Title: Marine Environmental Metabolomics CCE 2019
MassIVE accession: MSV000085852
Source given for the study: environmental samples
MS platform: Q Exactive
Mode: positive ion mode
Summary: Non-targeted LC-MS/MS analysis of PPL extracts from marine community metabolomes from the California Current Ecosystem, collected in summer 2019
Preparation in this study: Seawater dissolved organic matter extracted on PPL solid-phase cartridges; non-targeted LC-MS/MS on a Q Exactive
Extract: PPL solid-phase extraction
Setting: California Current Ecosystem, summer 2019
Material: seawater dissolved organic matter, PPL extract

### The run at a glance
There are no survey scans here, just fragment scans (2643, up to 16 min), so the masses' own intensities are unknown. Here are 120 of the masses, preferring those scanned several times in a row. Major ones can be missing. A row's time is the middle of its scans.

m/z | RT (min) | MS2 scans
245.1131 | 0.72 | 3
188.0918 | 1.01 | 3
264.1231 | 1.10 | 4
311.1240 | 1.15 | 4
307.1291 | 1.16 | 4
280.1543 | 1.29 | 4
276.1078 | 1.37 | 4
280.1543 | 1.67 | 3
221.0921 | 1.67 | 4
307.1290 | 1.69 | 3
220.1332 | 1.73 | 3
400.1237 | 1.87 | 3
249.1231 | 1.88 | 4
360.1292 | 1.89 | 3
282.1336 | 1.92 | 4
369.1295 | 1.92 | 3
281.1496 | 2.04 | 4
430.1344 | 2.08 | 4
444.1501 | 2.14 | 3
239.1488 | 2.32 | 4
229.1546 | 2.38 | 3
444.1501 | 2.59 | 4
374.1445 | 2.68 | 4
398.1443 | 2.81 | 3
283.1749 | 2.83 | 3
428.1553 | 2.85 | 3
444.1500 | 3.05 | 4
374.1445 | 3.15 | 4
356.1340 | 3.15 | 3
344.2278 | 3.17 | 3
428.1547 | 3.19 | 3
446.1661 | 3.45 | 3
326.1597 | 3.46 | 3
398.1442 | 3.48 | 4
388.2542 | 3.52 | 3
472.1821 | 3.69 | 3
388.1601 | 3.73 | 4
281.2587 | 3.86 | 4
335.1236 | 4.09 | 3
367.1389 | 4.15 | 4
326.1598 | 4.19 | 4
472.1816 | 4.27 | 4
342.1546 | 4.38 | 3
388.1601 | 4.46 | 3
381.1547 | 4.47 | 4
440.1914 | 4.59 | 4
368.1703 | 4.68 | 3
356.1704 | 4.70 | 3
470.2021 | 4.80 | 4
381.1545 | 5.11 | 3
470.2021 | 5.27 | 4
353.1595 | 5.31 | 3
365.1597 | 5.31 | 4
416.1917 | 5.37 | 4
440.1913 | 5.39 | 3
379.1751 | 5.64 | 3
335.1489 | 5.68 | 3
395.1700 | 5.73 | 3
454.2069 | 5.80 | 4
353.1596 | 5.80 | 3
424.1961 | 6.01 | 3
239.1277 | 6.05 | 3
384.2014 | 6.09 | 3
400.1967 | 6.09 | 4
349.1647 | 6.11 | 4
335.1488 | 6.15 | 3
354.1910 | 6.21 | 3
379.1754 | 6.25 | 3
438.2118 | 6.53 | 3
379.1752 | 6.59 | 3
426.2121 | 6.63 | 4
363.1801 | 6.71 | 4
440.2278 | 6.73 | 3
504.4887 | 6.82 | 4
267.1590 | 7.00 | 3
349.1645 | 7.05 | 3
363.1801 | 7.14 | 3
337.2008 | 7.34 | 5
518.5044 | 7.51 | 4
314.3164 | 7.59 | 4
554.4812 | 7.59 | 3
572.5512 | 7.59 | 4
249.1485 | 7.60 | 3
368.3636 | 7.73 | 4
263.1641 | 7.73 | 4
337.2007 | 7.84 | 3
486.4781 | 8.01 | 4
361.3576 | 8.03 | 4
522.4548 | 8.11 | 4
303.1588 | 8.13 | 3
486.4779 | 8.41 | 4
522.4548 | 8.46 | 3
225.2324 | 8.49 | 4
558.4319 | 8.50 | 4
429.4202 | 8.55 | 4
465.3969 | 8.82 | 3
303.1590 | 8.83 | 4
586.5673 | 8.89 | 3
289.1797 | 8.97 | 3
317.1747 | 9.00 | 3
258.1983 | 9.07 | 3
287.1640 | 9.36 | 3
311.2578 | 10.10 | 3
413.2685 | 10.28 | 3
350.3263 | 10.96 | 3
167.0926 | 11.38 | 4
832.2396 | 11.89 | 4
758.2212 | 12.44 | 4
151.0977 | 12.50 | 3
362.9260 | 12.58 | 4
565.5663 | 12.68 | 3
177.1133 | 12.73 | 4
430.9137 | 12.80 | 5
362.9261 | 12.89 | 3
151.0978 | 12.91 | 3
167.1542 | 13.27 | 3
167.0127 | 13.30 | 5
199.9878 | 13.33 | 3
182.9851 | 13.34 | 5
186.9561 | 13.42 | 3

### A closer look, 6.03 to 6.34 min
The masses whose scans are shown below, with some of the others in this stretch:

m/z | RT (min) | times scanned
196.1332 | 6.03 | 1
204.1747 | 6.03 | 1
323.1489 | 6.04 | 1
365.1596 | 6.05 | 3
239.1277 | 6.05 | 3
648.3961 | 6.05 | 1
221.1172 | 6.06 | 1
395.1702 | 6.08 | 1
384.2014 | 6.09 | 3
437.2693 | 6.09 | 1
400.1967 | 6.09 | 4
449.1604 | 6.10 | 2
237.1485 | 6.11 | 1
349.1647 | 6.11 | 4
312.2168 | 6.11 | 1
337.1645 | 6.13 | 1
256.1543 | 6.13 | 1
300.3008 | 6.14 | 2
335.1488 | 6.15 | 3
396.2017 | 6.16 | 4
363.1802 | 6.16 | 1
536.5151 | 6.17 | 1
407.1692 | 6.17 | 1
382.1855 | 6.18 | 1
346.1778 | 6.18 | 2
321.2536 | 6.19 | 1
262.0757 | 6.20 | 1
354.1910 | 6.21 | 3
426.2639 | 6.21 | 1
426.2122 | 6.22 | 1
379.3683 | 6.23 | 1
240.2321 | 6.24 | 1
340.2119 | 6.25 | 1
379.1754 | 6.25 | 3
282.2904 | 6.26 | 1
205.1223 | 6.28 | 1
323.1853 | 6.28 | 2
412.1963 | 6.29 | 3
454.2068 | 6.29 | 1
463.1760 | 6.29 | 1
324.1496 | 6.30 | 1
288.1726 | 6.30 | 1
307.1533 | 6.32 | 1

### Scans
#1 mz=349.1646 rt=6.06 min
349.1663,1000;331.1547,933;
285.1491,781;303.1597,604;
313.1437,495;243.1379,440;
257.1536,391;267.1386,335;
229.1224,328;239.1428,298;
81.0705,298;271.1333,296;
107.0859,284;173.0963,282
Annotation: Ion formula C19H25O6+; adduct and structure open.
Peak assignments:
  81.0705: C6H9+
  107.0859: C8H11+
  173.0963: C12H13O+
  229.1224: C15H17O2+
  239.1428: C17H19O+
  243.1379: C16H19O2+
  257.1536: C17H21O2+ (C2H4O4 lost)
  267.1386: C18H19O2+
  271.1333: C17H19O3+ (C2H6O3 lost)
  285.1491: C18H21O3+ (CH2O2 + H2O lost)
  303.1597: C18H23O4+ (CH2O2 lost)
  313.1437: C19H21O4+ (2 H2O lost)
  331.1547: C19H23O5+ (H2O lost)
  349.1663: C19H25O6+ precursor

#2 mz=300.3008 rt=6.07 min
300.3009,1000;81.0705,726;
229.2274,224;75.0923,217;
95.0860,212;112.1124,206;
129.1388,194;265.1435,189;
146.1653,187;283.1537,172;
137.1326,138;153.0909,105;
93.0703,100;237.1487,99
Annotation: C17H38N3O+; most likely C17H37N3O as [M+H]+. No structure assigned.
Peak assignments:
  75.0923: C3H11N2+
  81.0705: C6H9+
  93.0703: C7H9+
  95.0860: C7H11+
  112.1124: C7H14N+
  129.1388: C7H17N2+
  137.1326: C10H17+
  146.1653: C7H20N3+
  229.2274: C13H29N2O+ (C4H9N lost)
  300.3009: C17H38N3O+ precursor

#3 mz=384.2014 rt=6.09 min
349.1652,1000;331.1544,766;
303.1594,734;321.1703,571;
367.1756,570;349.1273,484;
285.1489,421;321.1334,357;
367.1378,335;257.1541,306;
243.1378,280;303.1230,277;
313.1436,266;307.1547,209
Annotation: C19H30NO7+; most likely C19H26O7 as [M+NH4]+. No structure assigned.
Peak assignments:
  243.1378: C16H19O2+
  257.1541: C17H21O2+
  285.1489: C18H21O3+
  303.1230: C17H19O5+
  303.1594: C18H23O4+
  307.1547: C17H23O5+ (C2H7NO2 lost)
  313.1436: C19H21O4+
  321.1334: C17H21O6+
  321.1703: C18H25O5+ (CH5NO2 lost)
  331.1544: C19H23O5+ (2 H2O + NH3 lost)
  349.1652: C19H25O6+ (H2O + NH3 lost)
  367.1756: C19H27O7+ (NH3 lost)

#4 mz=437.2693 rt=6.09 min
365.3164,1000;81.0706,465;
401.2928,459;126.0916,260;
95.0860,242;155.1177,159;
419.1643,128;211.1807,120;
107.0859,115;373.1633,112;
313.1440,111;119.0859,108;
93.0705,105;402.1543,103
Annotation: Low-mass fragments fit 126.0916 C7H12NO+, 119.0859 C9H11+, 107.0859 C8H11+, 95.0860 C7H11+, 93.0705 C7H9+, 81.0706 C6H9+.

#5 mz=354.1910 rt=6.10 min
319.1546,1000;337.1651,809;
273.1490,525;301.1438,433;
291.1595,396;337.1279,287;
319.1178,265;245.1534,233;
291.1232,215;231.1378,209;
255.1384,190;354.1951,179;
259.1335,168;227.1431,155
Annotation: C18H28NO6+; most likely C18H24O6 as [M+NH4]+. No structure assigned.
Peak assignments:
  227.1431: C16H19O+
  231.1378: C15H19O2+
  245.1534: C16H21O2+
  255.1384: C17H19O2+
  259.1335: C16H19O3+
  273.1490: C17H21O3+
  291.1232: C16H19O5+
  291.1595: C17H23O4+ (CH5NO2 lost)
  301.1438: C18H21O4+ (2 H2O + NH3 lost)
  319.1546: C18H23O5+ (H2O + NH3 lost)
  337.1651: C18H25O6+ (NH3 lost)
  354.1951: C18H28NO6+ precursor

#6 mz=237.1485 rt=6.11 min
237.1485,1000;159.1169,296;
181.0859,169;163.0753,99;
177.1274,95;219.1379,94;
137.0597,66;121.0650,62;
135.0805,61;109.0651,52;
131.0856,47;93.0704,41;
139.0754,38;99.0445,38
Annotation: C14H21O3+; most likely C14H20O3 as [M+H]+. No structure assigned.
Peak assignments:
  93.0704: C7H9+
  99.0445: C5H7O2+
  109.0651: C7H9O+
  121.0650: C8H9O+
  131.0856: C10H11+
  135.0805: C9H11O+
  137.0597: C8H9O2+
  139.0754: C8H11O2+ (C6H10O lost)
  159.1169: C12H15+ (C2H6O3 lost)
  163.0753: C10H11O2+ (C4H10O lost)
  177.1274: C12H17O+ (C2H4O2 lost)
  181.0859: C10H13O3+ (C4H8 lost)
  219.1379: C14H19O2+ (H2O lost)
  237.1485: C14H21O3+ precursor

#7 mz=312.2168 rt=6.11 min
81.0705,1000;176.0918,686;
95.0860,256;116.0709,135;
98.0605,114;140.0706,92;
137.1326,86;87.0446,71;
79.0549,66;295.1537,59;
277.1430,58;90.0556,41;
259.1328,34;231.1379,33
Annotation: C17H30NO4+; most likely C17H29NO4 as [M+H]+. No structure assigned.
Peak assignments:
  79.0549: C6H7+
  81.0705: C6H9+
  87.0446: C4H7O2+
  90.0556: C3H8NO2+
  95.0860: C7H11+
  98.0605: C5H8NO+
  116.0709: C5H10NO2+
  137.1326: C10H17+
  140.0706: C7H10NO2+
  176.0918: C7H14NO4+

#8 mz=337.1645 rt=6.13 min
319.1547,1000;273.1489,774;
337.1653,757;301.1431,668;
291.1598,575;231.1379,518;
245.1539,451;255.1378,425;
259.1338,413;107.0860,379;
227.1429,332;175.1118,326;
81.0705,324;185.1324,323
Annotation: C18H25O6+; most likely C18H24O6 as [M+H]+. No structure assigned.
Peak assignments:
  81.0705: C6H9+
  107.0860: C8H11+
  175.1118: C12H15O+
  185.1324: C14H17+
  227.1429: C16H19O+
  231.1379: C15H19O2+
  245.1539: C16H21O2+ (C2H4O4 lost)
  255.1378: C17H19O2+
  259.1338: C16H19O3+ (C2H6O3 lost)
  273.1489: C17H21O3+ (CH2O2 + H2O lost)
  291.1598: C17H23O4+ (CH2O2 lost)
  319.1547: C18H23O5+ (H2O lost)
  337.1653: C18H25O6+ precursor

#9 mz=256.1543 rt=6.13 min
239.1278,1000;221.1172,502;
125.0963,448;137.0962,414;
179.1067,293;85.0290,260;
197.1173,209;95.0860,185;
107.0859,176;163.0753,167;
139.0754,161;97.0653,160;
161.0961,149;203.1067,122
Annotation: Ion formula C13H22NO4+; adduct and structure open.
Peak assignments:
  85.0290: C4H5O2+
  95.0860: C7H11+
  97.0653: C6H9O+
  107.0859: C8H11+
  125.0963: C8H13O+
  137.0962: C9H13O+
  139.0754: C8H11O2+
  161.0961: C11H13O+
  163.0753: C10H11O2+
  179.1067: C11H15O2+ (C2H7NO2 lost)
  197.1173: C11H17O3+ (C2H5NO lost)
  203.1067: C13H15O2+ (2 H2O + NH3 lost)
  221.1172: C13H17O3+ (H2O + NH3 lost)
  239.1278: C13H19O4+ (NH3 lost)

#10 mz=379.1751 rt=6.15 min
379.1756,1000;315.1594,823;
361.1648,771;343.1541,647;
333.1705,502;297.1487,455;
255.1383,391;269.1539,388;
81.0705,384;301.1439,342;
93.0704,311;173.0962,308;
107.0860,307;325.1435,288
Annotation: Ion formula C20H27O7+; adduct and structure open.
Peak assignments:
  81.0705: C6H9+
  93.0704: C7H9+
  107.0860: C8H11+
  173.0962: C12H13O+
  255.1383: C17H19O2+
  269.1539: C18H21O2+
  297.1487: C19H21O3+
  301.1439: C18H21O4+ (C2H6O3 lost)
  315.1594: C19H23O4+ (CH2O2 + H2O lost)
  325.1435: C20H21O4+ (3 H2O lost)
  333.1705: C19H25O5+ (CH2O2 lost)
  343.1541: C20H23O5+ (2 H2O lost)
  361.1648: C20H25O6+ (H2O lost)
  379.1756: C20H27O7+ precursor

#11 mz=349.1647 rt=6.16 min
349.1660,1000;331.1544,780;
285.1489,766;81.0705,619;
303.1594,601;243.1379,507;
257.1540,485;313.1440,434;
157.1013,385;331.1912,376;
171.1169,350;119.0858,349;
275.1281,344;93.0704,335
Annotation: Appears at about the same time as scan 3, and together they fit one molecule, C19H26O7, as [M+NH4]+ there and [M+H-H2O]+ here. That would make the ion C19H25O6+.
Peak assignments:
  81.0705: C6H9+
  93.0704: C7H9+
  119.0858: C9H11+
  157.1013: C12H13+
  171.1169: C13H15+
  243.1379: C16H19O2+
  257.1540: C17H21O2+ (C2H4O4 lost)
  275.1281: C16H19O4+ (C3H6O2 lost)
  285.1489: C18H21O3+ (CH2O2 + H2O lost)
  303.1594: C18H23O4+ (CH2O2 lost)
  313.1440: C19H21O4+ (2 H2O lost)
  331.1544: C19H23O5+ (H2O lost)
  349.1660: C19H25O6+ precursor

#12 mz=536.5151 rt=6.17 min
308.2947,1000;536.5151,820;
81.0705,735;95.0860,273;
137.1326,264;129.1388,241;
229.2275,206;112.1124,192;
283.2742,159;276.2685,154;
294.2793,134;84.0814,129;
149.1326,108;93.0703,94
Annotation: Low-mass fragments fit 149.1326 C11H17+, 137.1326 C10H17+, 129.1388 C7H17N2+, 112.1124 C7H14N+, 95.0860 C7H11+, 93.0703 C7H9+, 84.0814 C5H10N+, 81.0705 C6H9+.

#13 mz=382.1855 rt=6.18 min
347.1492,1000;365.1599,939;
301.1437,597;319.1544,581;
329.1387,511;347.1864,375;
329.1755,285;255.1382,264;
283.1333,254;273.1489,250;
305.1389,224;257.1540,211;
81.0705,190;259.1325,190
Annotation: C19H28NO7+; most likely C19H24O7 as [M+NH4]+. No structure assigned.
Peak assignments:
  81.0705: C6H9+
  255.1382: C17H19O2+
  257.1540: C17H21O2+
  273.1489: C17H21O3+
  283.1333: C18H19O3+
  301.1437: C18H21O4+
  305.1389: C17H21O5+ (C2H7NO2 lost)
  319.1544: C18H23O5+ (CH5NO2 lost)
  329.1387: C19H21O5+ (2 H2O + NH3 lost)
  347.1492: C19H23O6+ (H2O + NH3 lost)
  365.1599: C19H25O7+ (NH3 lost)

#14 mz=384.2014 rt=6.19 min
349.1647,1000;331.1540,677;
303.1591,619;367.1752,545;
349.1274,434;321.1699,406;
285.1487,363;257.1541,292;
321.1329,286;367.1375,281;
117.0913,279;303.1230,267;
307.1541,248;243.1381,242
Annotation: C19H30NO7+; most likely C19H26O7 as [M+NH4]+. No structure assigned.
Peak assignments:
  117.0913: C6H13O2+
  243.1381: C16H19O2+
  257.1541: C17H21O2+
  285.1487: C18H21O3+
  303.1230: C17H19O5+
  303.1591: C18H23O4+
  307.1541: C17H23O5+ (C2H7NO2 lost)
  321.1699: C18H25O5+ (CH5NO2 lost)
  331.1540: C19H23O5+ (2 H2O + NH3 lost)
  349.1647: C19H25O6+ (H2O + NH3 lost)
  367.1752: C19H27O7+ (NH3 lost)

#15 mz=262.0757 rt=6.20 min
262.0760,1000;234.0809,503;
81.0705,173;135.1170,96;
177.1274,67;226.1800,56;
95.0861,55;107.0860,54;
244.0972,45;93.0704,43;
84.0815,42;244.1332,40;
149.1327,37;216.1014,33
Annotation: Losses from the precursor: CO to 234.0809. Low-mass fragments fit 107.0860 C8H11+, 95.0861 C7H11+, 93.0704 C7H9+, 84.0815 C5H10N+, 81.0705 C6H9+.

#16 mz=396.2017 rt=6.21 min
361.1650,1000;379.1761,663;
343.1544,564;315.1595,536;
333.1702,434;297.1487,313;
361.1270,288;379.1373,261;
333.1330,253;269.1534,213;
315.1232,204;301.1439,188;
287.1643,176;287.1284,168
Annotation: C20H30NO7+; most likely C20H26O7 as [M+NH4]+. No structure assigned.
Peak assignments:
  269.1534: C18H21O2+
  287.1284: C17H19O4+
  287.1643: C18H23O3+
  297.1487: C19H21O3+
  301.1439: C18H21O4+
  315.1232: C18H19O5+
  315.1595: C19H23O4+
  333.1702: C19H25O5+ (CH5NO2 lost)
  343.1544: C20H23O5+ (2 H2O + NH3 lost)
  361.1650: C20H25O6+ (H2O + NH3 lost)
  379.1761: C20H27O7+ (NH3 lost)

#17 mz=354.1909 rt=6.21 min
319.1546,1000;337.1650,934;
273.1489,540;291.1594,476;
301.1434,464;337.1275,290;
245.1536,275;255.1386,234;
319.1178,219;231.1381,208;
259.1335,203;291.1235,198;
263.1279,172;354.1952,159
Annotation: C18H28NO6+; most likely C18H24O6 as [M+NH4]+. No structure assigned.
Peak assignments:
  231.1381: C15H19O2+
  245.1536: C16H21O2+
  255.1386: C17H19O2+
  259.1335: C16H19O3+
  263.1279: C15H19O4+ (C3H9NO2 lost)
  273.1489: C17H21O3+
  291.1235: C16H19O5+
  291.1594: C17H23O4+ (CH5NO2 lost)
  301.1434: C18H21O4+ (2 H2O + NH3 lost)
  319.1546: C18H23O5+ (H2O + NH3 lost)
  337.1650: C18H25O6+ (NH3 lost)
  354.1952: C18H28NO6+ precursor

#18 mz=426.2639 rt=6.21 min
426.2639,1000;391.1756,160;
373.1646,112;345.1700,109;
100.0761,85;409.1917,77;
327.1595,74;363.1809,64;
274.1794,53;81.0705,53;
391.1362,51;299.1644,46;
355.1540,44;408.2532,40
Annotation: Low-mass fragments fit 100.0761 C5H10NO+, 81.0705 C6H9+.

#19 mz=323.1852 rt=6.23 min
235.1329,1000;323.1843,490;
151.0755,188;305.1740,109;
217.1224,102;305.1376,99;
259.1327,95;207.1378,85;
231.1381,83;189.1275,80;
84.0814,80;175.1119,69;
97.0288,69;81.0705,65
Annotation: Ion formula C18H27O5+; adduct and structure open.
Peak assignments:
  81.0705: C6H9+
  97.0288: C5H5O2+
  151.0755: C9H11O2+
  175.1119: C12H15O+
  189.1275: C13H17O+
  207.1378: C13H19O2+
  217.1224: C14H17O2+
  231.1381: C15H19O2+ (C3H8O3 lost)
  235.1329: C14H19O3+ (C4H8O2 lost)
  259.1327: C16H19O3+
  323.1843: C18H27O5+ precursor

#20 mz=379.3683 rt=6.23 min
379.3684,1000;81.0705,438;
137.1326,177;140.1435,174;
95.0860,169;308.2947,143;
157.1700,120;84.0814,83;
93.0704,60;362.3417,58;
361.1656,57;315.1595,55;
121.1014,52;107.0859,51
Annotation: C24H47N2O+; most likely C24H46N2O as [M+H]+. No structure assigned.
Peak assignments:
  81.0705: C6H9+
  84.0814: C5H10N+
  93.0704: C7H9+
  95.0860: C7H11+
  107.0859: C8H11+
  137.1326: C10H17+
  140.1435: C9H18N+
  157.1700: C9H21N2+
  308.2947: C20H38NO+ (C4H9N lost)
  362.3417: C24H44NO+ (NH3 lost)
  379.3684: C24H47N2O+ precursor

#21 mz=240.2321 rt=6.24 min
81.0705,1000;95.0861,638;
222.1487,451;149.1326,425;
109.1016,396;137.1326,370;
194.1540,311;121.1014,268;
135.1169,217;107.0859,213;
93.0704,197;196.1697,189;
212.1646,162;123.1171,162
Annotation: C15H30NO+; most likely C15H26O as [M+NH4]+. No structure assigned.
Peak assignments:
  81.0705: C6H9+
  93.0704: C7H9+
  95.0861: C7H11+
  107.0859: C8H11+
  109.1016: C8H13+
  123.1171: C9H15+
  137.1326: C10H17+
  196.1697: C12H22NO+ (C3H8 lost)

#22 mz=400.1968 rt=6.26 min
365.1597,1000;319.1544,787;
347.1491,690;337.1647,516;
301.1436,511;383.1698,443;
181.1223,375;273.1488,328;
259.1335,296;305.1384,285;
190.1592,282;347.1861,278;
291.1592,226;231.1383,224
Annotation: Ion formula C19H30NO8+; adduct and structure open.
Peak assignments:
  181.1223: C11H17O2+
  190.1592: C13H20N+
  231.1383: C15H19O2+
  259.1335: C16H19O3+
  273.1488: C17H21O3+
  291.1592: C17H23O4+
  301.1436: C18H21O4+
  305.1384: C17H21O5+
  319.1544: C18H23O5+
  337.1647: C18H25O6+ (CH5NO2 lost)
  347.1491: C19H23O6+ (2 H2O + NH3 lost)
  365.1597: C19H25O7+ (H2O + NH3 lost)

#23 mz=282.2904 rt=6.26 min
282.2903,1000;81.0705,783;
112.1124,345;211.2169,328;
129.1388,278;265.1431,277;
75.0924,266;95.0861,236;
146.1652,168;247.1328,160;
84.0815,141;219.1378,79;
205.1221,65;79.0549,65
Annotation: C17H36N3+; most likely C17H35N3 as [M+H]+. No structure assigned.
Peak assignments:
  75.0924: C3H11N2+
  79.0549: C6H7+
  81.0705: C6H9+
  84.0815: C5H10N+
  95.0861: C7H11+
  112.1124: C7H14N+
  129.1388: C7H17N2+
  146.1652: C7H20N3+
  211.2169: C13H27N2+ (C4H9N lost)
  282.2903: C17H36N3+ precursor
Possible structures for C17H35N3 [M+H]+ (probability):
  CC(C)=CCCC(C)=CCNCCCNCCCCN (in silico): 8%
  CC(C)=CCCC(C)=CCNCCCCNCCCN (in silico): 6%
  none of these: 86%

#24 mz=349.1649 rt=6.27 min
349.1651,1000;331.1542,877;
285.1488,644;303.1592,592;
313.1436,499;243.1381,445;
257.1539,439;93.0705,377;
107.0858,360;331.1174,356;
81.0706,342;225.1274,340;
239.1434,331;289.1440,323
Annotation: Comes out with scan 3, and the two masses fit one molecule, C19H26O7, as [M+NH4]+ there and [M+H-H2O]+ here. So this ion is probably C19H25O6+.
Peak assignments:
  81.0706: C6H9+
  93.0705: C7H9+
  107.0858: C8H11+
  225.1274: C16H17O+
  239.1434: C17H19O+
  243.1381: C16H19O2+
  257.1539: C17H21O2+ (C2H4O4 lost)
  285.1488: C18H21O3+ (CH2O2 + H2O lost)
  289.1440: C17H21O4+ (C2H4O2 lost)
  303.1592: C18H23O4+ (CH2O2 lost)
  313.1436: C19H21O4+ (2 H2O lost)
  331.1542: C19H23O5+ (H2O lost)
  349.1651: C19H25O6+ precursor

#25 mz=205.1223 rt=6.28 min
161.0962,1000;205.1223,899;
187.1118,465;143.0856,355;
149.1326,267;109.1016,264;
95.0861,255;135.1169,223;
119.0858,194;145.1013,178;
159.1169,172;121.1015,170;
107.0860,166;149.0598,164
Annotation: Ion formula C13H17O2+; adduct and structure open.
Peak assignments:
  95.0861: C7H11+
  107.0860: C8H11+ (C5H6O2 lost)
  109.1016: C8H13+ (C5H4O2 lost)
  119.0858: C9H11+ (C4H6O2 lost)
  135.1169: C10H15+ (C3H2O2 lost)
  143.0856: C11H11+ (C2H6O2 lost)
  149.0598: C9H9O2+ (C4H8 lost)
  149.1326: C11H17+ (C2O2 lost)
  159.1169: C12H15+ (CH2O2 lost)
  161.0962: C11H13O+ (C2H4O lost)
  187.1118: C13H15O+ (H2O lost)
  205.1223: C13H17O2+ precursor

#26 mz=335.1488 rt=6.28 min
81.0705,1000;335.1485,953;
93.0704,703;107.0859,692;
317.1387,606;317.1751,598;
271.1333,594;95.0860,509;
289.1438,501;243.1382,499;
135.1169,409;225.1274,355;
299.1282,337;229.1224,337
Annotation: Ion formula C18H23O6+; adduct and structure open.
Peak assignments:
  81.0705: C6H9+
  93.0704: C7H9+
  95.0860: C7H11+
  107.0859: C8H11+
  135.1169: C10H15+
  225.1274: C16H17O+
  229.1224: C15H17O2+
  243.1382: C16H19O2+ (C2H4O4 lost)
  271.1333: C17H19O3+ (CH2O2 + H2O lost)
  289.1438: C17H21O4+ (CH2O2 lost)
  299.1282: C18H19O4+ (2 H2O lost)
  317.1387: C18H21O5+ (H2O lost)
  335.1485: C18H23O6+ precursor

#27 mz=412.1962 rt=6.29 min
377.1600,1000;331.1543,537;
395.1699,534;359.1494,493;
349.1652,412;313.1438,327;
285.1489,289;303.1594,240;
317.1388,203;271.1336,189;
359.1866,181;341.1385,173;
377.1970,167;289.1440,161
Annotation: C20H30NO8+; most likely C20H26O8 as [M+NH4]+. No structure assigned.
Peak assignments:
  271.1336: C17H19O3+
  285.1489: C18H21O3+
  289.1440: C17H21O4+
  303.1594: C18H23O4+
  313.1438: C19H21O4+
  317.1388: C18H21O5+
  331.1543: C19H23O5+
  341.1385: C20H21O5+
  349.1652: C19H25O6+ (CH5NO2 lost)
  359.1494: C20H23O6+ (2 H2O + NH3 lost)
  377.1600: C20H25O7+ (H2O + NH3 lost)

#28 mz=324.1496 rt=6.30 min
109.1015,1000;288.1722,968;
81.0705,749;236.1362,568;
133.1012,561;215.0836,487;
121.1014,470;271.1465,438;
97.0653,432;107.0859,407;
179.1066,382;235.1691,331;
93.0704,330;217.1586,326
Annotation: Low-mass fragments fit 109.1015 C8H13+, 107.0859 C8H11+, 97.0653 C6H9O+, 93.0704 C7H9+, 81.0705 C6H9+.

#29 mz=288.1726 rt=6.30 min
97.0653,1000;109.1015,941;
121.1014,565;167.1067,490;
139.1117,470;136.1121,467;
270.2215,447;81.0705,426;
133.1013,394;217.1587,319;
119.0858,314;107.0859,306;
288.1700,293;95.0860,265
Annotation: Ranked ion formulas (unconfirmed): C14H27NO3P+ 0.17. Low-mass fragments fit 139.1117 C9H15O+, 136.1121 C9H14N+, 119.0858 C9H11+, 109.1015 C8H13+, 107.0859 C8H11+, 97.0653 C6H9O+, 95.0860 C7H11+, 81.0705 C6H9+.

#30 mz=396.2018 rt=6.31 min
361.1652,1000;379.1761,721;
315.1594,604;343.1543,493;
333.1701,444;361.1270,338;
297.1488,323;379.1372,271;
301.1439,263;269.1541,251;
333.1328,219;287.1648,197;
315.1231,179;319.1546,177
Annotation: C20H30NO7+; most likely C20H26O7 as [M+NH4]+. No structure assigned.
Peak assignments:
  269.1541: C18H21O2+
  287.1648: C18H23O3+
  297.1488: C19H21O3+
  301.1439: C18H21O4+
  315.1231: C18H19O5+
  315.1594: C19H23O4+
  319.1546: C18H23O5+ (C2H7NO2 lost)
  333.1701: C19H25O5+ (CH5NO2 lost)
  343.1543: C20H23O5+ (2 H2O + NH3 lost)
  361.1652: C20H25O6+ (H2O + NH3 lost)
  379.1761: C20H27O7+ (NH3 lost)

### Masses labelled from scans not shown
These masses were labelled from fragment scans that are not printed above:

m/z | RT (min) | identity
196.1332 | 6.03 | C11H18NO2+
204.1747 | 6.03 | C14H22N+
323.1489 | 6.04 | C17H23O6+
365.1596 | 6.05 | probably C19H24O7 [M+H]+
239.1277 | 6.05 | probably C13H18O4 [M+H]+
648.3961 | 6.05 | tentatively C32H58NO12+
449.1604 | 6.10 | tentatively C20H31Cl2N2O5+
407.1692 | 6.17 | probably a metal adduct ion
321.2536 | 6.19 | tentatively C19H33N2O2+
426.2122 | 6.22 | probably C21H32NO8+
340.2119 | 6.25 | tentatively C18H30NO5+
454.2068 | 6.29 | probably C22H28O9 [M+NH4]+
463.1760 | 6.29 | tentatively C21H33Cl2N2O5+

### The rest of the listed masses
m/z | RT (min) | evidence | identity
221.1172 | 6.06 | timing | probably [M+H-H2O]+ of the molecule that gives 239.1277 (C13H18O4)
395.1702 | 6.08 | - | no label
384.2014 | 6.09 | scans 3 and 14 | probably C19H26O7 [M+NH4]+
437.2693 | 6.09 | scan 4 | no label
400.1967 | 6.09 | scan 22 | C19H30NO8+
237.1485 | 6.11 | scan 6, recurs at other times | probably C14H20O3 [M+H]+ (perhaps background, or a peak's tail)
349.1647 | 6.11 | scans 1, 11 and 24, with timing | probably [M+H-H2O]+ of the molecule that gives 384.2014 (C19H26O7)
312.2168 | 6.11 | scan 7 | probably C17H29NO4 [M+H]+
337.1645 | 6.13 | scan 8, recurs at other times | probably C18H24O6 [M+H]+ (perhaps background, or a peak's tail)
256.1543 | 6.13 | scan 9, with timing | probably [M+NH4]+ of the molecule that gives 239.1277 (C13H18O4)
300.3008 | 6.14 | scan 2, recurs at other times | probably C17H37N3O [M+H]+ (perhaps background, or a peak's tail)
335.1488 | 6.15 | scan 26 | C18H23O6+
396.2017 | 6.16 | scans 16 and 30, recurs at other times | probably C20H26O7 [M+NH4]+ (perhaps background, or a peak's tail)
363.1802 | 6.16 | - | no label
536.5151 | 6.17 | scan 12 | no label
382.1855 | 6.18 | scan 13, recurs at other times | probably C19H24O7 [M+NH4]+ (perhaps background, or a peak's tail)
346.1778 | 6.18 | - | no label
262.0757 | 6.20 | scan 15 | no label
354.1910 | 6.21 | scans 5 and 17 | probably C18H24O6 [M+NH4]+
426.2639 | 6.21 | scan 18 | no label
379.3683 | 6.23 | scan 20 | probably C24H46N2O [M+H]+
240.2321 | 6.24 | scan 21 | probably C15H26O [M+NH4]+
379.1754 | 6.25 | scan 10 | C20H27O7+
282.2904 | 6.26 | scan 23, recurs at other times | probably C17H35N3 [M+H]+ (perhaps background, or a peak's tail)
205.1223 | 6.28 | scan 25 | C13H17O2+
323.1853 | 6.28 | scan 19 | C18H27O5+
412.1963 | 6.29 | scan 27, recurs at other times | probably C20H26O8 [M+NH4]+ (perhaps background, or a peak's tail)
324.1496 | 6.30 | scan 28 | no label
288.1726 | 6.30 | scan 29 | no label
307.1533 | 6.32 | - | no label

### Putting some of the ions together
- At 6.05 min, 3 masses probably come from one molecule, C13H18O4: 239.1277 [M+H]+, 256.1543 [M+NH4]+ and 221.1172 [M+H-H2O]+.
- At 6.09 min, 2 masses probably come from one molecule, C19H26O7: 384.2014 [M+NH4]+ and 349.1647 [M+H-H2O]+.